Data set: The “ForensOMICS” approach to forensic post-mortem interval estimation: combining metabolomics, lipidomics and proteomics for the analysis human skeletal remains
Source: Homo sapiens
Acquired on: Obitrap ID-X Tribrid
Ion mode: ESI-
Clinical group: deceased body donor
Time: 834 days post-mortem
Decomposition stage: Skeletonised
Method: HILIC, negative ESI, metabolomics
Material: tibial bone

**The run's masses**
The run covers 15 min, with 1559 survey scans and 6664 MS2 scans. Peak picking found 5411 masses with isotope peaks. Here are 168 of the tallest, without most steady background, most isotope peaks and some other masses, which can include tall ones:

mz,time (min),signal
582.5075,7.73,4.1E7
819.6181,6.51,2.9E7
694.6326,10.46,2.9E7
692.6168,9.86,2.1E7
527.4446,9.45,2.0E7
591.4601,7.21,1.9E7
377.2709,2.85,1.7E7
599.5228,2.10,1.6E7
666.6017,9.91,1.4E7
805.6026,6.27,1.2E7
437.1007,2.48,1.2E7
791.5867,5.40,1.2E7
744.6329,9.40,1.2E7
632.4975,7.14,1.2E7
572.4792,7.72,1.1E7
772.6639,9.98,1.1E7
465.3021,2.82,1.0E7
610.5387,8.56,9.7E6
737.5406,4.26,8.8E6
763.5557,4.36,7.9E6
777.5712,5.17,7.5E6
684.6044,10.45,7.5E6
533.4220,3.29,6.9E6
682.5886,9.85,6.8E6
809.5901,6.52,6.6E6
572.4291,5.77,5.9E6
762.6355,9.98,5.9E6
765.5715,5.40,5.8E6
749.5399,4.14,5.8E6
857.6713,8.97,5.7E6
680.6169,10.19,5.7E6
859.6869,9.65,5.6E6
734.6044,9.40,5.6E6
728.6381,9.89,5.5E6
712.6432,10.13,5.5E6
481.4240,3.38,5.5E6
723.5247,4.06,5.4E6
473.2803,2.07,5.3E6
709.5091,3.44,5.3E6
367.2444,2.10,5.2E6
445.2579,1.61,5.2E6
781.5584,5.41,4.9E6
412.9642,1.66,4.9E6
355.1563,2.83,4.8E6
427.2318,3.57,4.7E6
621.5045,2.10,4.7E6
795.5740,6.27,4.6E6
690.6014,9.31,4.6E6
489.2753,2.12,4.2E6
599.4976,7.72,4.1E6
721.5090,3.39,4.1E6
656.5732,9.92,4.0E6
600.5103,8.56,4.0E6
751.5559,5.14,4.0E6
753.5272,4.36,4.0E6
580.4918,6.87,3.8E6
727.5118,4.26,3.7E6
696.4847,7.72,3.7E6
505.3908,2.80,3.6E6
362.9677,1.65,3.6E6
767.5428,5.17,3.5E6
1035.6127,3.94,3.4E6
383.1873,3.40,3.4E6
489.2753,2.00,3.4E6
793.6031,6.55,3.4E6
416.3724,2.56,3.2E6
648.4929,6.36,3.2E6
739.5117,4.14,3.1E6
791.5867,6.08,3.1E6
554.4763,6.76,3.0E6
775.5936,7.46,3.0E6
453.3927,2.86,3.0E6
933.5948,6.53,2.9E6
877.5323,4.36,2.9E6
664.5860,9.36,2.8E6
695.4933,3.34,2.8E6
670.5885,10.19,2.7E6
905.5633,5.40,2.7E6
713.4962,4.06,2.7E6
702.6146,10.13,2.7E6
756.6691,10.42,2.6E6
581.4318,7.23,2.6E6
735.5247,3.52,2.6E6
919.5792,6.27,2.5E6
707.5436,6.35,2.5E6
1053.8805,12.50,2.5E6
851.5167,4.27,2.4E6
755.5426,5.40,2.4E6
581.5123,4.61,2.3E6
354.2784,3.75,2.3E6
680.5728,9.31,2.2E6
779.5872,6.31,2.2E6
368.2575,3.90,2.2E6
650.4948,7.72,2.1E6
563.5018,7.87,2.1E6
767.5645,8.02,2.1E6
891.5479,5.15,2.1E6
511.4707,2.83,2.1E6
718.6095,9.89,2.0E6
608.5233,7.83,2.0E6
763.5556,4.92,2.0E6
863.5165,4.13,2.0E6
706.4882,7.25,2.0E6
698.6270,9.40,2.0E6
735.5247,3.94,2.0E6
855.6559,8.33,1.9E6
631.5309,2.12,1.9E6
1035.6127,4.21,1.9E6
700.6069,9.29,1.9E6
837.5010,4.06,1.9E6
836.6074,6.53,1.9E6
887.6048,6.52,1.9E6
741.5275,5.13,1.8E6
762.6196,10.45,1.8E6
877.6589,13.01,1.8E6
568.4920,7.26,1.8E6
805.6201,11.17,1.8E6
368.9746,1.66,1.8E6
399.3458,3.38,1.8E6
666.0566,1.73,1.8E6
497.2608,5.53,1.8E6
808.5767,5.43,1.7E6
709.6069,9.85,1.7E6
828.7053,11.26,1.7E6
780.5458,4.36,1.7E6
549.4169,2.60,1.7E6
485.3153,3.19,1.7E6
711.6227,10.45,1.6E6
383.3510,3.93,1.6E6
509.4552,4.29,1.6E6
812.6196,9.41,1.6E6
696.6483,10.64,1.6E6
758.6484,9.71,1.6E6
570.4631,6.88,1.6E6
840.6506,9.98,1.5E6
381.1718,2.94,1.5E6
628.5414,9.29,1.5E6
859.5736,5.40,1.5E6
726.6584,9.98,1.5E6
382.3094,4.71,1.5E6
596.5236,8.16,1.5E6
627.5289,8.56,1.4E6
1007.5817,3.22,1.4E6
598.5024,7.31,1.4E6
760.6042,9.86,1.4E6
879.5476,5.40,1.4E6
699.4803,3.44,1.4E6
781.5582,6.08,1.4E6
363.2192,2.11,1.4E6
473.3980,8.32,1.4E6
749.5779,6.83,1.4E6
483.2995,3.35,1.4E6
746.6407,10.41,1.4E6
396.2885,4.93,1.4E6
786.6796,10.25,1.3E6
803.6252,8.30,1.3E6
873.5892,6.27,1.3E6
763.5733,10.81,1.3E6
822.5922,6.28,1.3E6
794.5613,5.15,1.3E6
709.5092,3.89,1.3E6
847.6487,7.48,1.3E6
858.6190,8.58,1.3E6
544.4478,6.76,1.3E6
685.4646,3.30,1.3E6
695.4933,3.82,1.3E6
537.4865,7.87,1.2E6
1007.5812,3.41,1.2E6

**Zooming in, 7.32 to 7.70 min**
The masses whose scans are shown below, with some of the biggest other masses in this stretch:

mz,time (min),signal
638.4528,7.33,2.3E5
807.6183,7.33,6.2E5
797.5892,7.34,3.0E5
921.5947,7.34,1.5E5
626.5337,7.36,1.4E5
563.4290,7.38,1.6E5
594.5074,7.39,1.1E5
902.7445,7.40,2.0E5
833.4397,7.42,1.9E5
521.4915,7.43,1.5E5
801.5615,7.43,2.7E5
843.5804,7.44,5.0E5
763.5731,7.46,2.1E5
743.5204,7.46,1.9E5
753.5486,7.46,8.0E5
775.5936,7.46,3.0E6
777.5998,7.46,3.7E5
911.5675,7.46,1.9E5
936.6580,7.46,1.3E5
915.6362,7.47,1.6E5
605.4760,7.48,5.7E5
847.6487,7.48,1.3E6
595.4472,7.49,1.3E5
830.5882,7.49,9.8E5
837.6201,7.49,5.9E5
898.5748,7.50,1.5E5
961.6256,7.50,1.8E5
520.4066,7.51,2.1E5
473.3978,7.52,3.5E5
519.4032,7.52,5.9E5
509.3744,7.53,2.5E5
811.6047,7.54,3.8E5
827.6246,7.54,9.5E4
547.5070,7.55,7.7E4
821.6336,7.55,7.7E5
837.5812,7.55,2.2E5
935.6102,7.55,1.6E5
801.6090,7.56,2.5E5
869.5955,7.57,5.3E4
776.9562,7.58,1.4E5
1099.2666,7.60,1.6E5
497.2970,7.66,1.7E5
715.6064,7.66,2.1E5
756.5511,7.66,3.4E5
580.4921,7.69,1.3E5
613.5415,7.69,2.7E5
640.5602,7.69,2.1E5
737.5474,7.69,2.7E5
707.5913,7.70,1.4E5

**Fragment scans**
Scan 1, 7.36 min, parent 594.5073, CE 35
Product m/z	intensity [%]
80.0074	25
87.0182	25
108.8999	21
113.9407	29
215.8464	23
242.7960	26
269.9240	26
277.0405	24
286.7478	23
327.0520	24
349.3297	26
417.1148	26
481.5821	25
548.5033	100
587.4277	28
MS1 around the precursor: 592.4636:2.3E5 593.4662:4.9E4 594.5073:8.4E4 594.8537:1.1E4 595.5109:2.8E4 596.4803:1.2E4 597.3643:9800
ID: Tentative composition C36H68NO5-. Much of the strong signal is not assigned to this ion.

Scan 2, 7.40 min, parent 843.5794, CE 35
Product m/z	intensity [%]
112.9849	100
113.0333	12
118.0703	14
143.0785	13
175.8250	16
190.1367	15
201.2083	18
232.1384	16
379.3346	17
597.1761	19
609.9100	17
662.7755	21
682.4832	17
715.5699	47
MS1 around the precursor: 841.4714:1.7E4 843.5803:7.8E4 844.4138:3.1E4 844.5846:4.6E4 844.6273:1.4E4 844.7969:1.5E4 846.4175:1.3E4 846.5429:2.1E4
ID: Tentative composition C43H85N2NaO10P-. This ion alone may not settle the call. Confidence 0.89.
Peak assignments: m/z 143.0785 C4H12N2NaO2- | m/z 113.0333 C2H6N2NaO2- | m/z 112.9849 C2H2NaO4-

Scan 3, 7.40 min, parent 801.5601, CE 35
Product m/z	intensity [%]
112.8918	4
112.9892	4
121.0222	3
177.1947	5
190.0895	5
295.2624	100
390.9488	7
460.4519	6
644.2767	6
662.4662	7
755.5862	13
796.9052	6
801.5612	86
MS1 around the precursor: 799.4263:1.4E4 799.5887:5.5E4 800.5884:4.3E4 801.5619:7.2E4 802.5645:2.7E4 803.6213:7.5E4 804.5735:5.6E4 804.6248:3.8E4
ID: Tentative composition C44H82O10P-. A better scan would help confirm this. Confidence 0.69.
Peak assignments: m/z 801.5612 C44H82O10P- (precursor) | m/z 295.2624 C19H35O2-

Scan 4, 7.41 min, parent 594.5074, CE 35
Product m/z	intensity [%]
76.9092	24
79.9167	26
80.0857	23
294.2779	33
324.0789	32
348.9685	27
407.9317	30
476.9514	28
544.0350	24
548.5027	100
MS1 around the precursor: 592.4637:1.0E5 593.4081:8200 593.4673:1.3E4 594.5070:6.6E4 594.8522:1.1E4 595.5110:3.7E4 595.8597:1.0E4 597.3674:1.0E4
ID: Tentative composition C36H68NO5-.

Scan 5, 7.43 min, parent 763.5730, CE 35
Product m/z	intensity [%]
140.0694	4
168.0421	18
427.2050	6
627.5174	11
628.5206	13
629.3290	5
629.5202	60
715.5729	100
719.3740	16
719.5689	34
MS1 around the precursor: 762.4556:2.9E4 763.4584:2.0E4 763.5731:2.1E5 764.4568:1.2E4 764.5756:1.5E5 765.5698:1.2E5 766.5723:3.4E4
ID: Tentative composition C45H79O9-. This ion alone may not settle the call.

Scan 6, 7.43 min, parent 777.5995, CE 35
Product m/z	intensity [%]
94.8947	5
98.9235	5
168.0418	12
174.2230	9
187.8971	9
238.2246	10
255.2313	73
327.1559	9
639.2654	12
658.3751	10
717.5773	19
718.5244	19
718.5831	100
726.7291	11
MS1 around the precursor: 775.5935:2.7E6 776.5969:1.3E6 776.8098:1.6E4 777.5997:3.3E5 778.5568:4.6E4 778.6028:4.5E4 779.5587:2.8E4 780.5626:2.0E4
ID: Tentatively the lipid SM 36:1;O2 (C41H83N2O6P, [M+HCOO]-). The selected precursor is its M+2 isotope peak. Confidence 0.69.

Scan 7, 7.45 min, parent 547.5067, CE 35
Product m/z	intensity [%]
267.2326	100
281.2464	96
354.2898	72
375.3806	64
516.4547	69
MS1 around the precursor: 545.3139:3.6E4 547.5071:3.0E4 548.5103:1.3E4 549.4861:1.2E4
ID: The ion is C36H67O3-. A better scan would help confirm this.

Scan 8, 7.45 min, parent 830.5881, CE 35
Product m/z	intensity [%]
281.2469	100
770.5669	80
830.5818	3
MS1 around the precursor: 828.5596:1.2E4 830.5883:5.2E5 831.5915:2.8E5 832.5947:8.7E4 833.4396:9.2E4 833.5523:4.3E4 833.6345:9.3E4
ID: PC 18:1_18:1, C44H84NO8P, [M+HCOO]-; phosphatidylcholine by its class-specific fragments. Chain lengths come from the fragments; sn-positions and double-bond positions are open.
Peak assignments: m/z 830.5818 C45H85NO10P- (precursor) | m/z 770.5669 C43H81NO8P- (loss of C2H4O2) | m/z 281.2469 C18H33O2-

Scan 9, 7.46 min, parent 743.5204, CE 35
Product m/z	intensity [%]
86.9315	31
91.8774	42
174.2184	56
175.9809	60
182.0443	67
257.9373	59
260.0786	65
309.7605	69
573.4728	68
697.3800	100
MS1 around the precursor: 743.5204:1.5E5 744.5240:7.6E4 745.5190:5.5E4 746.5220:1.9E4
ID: Tentative composition C42H76ClO8-. This ion alone may not settle the call. Much of the strong signal is not assigned to this ion.

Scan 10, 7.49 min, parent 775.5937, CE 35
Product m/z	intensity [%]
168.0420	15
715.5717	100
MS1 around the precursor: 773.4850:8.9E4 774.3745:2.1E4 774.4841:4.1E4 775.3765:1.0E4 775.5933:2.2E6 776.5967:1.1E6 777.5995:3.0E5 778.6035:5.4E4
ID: [M+HCOO]- of SM 36:1;O2, C41H83N2O6P. Confidence 0.96.
Peak assignments: m/z 715.5717 C40H80N2O6P- (loss of C2H4O2) | m/z 168.0420 C4H11NO4P-

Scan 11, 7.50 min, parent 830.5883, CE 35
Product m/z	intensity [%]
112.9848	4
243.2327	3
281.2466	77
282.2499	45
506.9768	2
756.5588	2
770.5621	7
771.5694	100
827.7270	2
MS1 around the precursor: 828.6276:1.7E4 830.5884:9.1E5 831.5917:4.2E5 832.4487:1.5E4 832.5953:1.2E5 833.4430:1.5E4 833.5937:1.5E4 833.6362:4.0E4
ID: Level 3: PC 18:1_18:1 | C44H84NO8P | [M+HCOO]-. Chain lengths come from the fragments; sn-positions and double-bond positions are open.
Peak assignments: m/z 770.5621 C43H81NO8P- (loss of C2H4O2) | m/z 281.2466 C18H33O2-

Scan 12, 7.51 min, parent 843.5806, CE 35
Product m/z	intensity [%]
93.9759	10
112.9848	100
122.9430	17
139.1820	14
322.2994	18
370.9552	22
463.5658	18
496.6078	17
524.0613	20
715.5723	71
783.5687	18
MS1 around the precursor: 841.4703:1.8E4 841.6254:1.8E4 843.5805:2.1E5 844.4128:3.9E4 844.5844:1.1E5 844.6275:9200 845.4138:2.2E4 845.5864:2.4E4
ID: Elutes with scan 10, and together they fit one molecule, C41H83N2O6P, as [M+HCOO]- there and [M+HCOO+HCOONa]- here. So this ion is probably C43H85N2NaO10P-.
Peak assignments: m/z 112.9848 C2H2NaO4-

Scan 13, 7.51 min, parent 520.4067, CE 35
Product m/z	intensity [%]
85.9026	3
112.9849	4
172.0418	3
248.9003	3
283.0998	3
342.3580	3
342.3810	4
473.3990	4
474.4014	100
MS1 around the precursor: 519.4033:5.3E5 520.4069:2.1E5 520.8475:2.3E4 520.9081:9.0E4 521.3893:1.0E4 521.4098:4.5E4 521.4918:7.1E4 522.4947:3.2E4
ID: Tentative composition C32H55O5-. The selected precursor is its M+1 isotope peak. Confidence 0.87.

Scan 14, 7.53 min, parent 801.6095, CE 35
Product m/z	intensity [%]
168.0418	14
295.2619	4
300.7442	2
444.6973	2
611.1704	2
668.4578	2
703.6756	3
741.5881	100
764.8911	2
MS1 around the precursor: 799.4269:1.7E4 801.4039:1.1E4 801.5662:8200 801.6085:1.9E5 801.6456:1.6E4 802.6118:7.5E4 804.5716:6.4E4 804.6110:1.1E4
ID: SM 38:2;O2, C43H85N2O6P, [M+HCOO]-; sphingomyelin by its class-specific fragments.
Peak assignments: m/z 741.5881 C42H82N2O6P- (loss of C2H4O2) | m/z 168.0418 C4H11NO4P-

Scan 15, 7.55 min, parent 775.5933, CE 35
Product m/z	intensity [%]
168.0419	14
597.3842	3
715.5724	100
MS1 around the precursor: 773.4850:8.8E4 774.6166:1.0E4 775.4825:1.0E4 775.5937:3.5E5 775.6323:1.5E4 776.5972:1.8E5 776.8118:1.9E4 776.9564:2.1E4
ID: Level 3: SM 36:1;O2 | C41H83N2O6P | [M+HCOO]-. Only the total of carbons and double bonds is known.
Peak assignments: m/z 715.5724 C40H80N2O6P- (loss of C2H4O2) | m/z 168.0419 C4H11NO4P-

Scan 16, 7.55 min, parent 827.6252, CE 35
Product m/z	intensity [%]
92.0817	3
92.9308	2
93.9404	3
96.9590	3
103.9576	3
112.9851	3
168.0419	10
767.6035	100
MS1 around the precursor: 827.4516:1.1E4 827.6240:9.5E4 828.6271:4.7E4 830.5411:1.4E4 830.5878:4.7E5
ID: Level 3: SM 40:3;O2 | C45H87N2O6P | [M+HCOO]-.
Peak assignments: m/z 767.6035 C44H84N2O6P- (loss of C2H4O2) | m/z 168.0419 C4H11NO4P-

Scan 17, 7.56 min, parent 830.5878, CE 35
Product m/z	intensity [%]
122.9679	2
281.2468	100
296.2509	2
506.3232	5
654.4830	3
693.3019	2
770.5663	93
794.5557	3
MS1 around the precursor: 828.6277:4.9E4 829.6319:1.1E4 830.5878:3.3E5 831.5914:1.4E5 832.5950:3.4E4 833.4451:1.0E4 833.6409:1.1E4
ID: PC 18:1_18:1, C44H84NO8P, [M+HCOO]-; phosphatidylcholine by its class-specific fragments. Chain lengths come from the fragments; sn-positions and double-bond positions are open.
Peak assignments: m/z 770.5663 C43H81NO8P- (loss of C2H4O2) | m/z 506.3232 C25H49NO7P- | m/z 281.2468 C18H33O2-

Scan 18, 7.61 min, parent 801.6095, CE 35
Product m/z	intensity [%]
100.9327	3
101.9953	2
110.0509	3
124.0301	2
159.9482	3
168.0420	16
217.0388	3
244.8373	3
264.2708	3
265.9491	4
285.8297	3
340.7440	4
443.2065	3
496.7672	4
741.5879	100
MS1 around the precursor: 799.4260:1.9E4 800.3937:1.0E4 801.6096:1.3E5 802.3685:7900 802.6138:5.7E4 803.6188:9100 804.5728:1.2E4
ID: Level 3: SM 38:2;O2 | C43H85N2O6P | [M+HCOO]-.
Peak assignments: m/z 741.5879 C42H82N2O6P- (loss of C2H4O2) | m/z 168.0420 C4H11NO4P-

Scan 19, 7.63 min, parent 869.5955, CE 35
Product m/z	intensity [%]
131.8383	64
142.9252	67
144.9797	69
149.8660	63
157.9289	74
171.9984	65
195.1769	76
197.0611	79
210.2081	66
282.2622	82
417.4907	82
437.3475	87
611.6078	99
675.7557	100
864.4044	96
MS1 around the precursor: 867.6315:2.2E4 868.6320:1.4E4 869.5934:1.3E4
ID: Comes out with scan 14, and the two masses fit one molecule, C43H85N2O6P, as [M+HCOO]- there and [M+HCOO+HCOONa]- here. So this ion is probably C45H87N2NaO10P-.

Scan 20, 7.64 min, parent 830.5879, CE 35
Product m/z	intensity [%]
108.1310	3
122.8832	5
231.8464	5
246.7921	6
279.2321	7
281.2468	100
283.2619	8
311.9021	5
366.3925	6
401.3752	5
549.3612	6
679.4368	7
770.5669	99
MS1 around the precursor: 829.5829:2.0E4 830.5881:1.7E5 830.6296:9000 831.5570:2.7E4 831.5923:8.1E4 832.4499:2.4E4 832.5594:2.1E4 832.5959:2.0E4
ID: The fragments point to phosphatidylcholine: PC 18:1_18:1, C44H84NO8P, [M+HCOO]-.
Peak assignments: m/z 770.5669 C43H81NO8P- (loss of C2H4O2) | m/z 401.3752 C28H49O- | m/z 283.2619 C18H35O2- | m/z 281.2468 C18H33O2- | m/z 279.2321 C18H31O2-

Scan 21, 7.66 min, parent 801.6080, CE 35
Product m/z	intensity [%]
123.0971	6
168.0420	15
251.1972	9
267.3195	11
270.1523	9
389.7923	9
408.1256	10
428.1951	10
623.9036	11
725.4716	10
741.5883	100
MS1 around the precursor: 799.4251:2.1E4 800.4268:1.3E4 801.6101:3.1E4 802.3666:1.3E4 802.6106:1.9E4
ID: [M+HCOO]- of SM 38:2;O2, C43H85N2O6P (rule-based lipid annotation).
Peak assignments: m/z 741.5883 C42H82N2O6P- (loss of C2H4O2) | m/z 251.1972 C11H27N2O4- | m/z 168.0420 C4H11NO4P-

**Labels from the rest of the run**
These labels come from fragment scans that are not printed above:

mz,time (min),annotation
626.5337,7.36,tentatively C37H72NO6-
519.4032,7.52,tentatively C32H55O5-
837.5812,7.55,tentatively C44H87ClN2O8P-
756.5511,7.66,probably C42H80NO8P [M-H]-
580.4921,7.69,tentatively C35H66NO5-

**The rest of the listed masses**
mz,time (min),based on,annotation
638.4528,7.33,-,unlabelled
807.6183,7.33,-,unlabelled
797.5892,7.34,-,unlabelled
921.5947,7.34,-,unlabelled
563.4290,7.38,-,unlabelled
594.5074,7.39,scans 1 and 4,tentatively C36H68NO5- (the spectrum may be mixed)
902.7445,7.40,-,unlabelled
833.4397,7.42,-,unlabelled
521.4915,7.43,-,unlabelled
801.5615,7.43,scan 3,tentatively C44H82O10P-
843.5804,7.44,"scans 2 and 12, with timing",probably [M+HCOO+HCOONa]- of the molecule that gives 775.5936 (SM 36:1;O2)
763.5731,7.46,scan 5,tentatively C45H79O9-
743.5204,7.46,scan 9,tentatively C42H76ClO8- (the spectrum may be mixed)
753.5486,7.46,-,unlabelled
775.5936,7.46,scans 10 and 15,"SM 36:1;O2, C41H83N2O6P [M+HCOO]-"
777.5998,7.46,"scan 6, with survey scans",probably an isotope peak of 775.5936
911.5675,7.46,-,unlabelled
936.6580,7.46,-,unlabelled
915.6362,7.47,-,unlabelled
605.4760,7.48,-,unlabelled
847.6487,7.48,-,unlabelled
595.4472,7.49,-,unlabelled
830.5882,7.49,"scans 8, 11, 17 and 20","PC 18:1_18:1, C44H84NO8P [M+HCOO]-"
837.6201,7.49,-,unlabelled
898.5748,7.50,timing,probably [M+HCOO+HCOONa]- of the molecule that gives 830.5882 (PC 18:1_18:1)
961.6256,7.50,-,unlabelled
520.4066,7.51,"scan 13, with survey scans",probably an isotope peak of 519.4032
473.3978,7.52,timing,probably [M-H]- of the molecule that gives 519.4032 (tentatively C31H54O3)
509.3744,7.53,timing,probably [M+Cl]- of the molecule that gives 519.4032 (tentatively C31H54O3)
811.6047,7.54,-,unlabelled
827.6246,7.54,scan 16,"SM 40:3;O2, C45H87N2O6P [M+HCOO]-"
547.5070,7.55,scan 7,probably C36H67O3-
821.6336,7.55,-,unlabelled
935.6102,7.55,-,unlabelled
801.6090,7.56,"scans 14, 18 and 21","SM 38:2;O2, C43H85N2O6P [M+HCOO]-"
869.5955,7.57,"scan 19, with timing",probably [M+HCOO+HCOONa]- of the molecule that gives 801.6090 (SM 38:2;O2)
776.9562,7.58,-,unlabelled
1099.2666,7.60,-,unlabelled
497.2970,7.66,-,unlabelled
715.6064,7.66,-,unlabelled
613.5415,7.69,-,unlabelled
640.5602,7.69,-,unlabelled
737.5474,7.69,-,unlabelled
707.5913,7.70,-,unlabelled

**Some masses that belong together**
- At 7.46 min, 2 masses probably come from one molecule, SM 36:1;O2 (C41H83N2O6P): 775.5936 [M+HCOO]- and 843.5804 [M+HCOO+HCOONa]-.
- At 7.49 min, 2 masses probably come from one molecule, PC 18:1_18:1 (C44H84NO8P): 830.5882 [M+HCOO]- and 898.5748 [M+HCOO+HCOONa]-.
- At 7.52 min, 3 masses probably come from one molecule, C31H54O3: 519.4032 [M+HCOO]-, 473.3978 [M-H]- and 509.3744 [M+Cl]-.
- At 7.56 min, 2 masses probably come from one molecule, SM 38:2;O2 (C43H85N2O6P): 801.6090 [M+HCOO]- and 869.5955 [M+HCOO+HCOONa]-.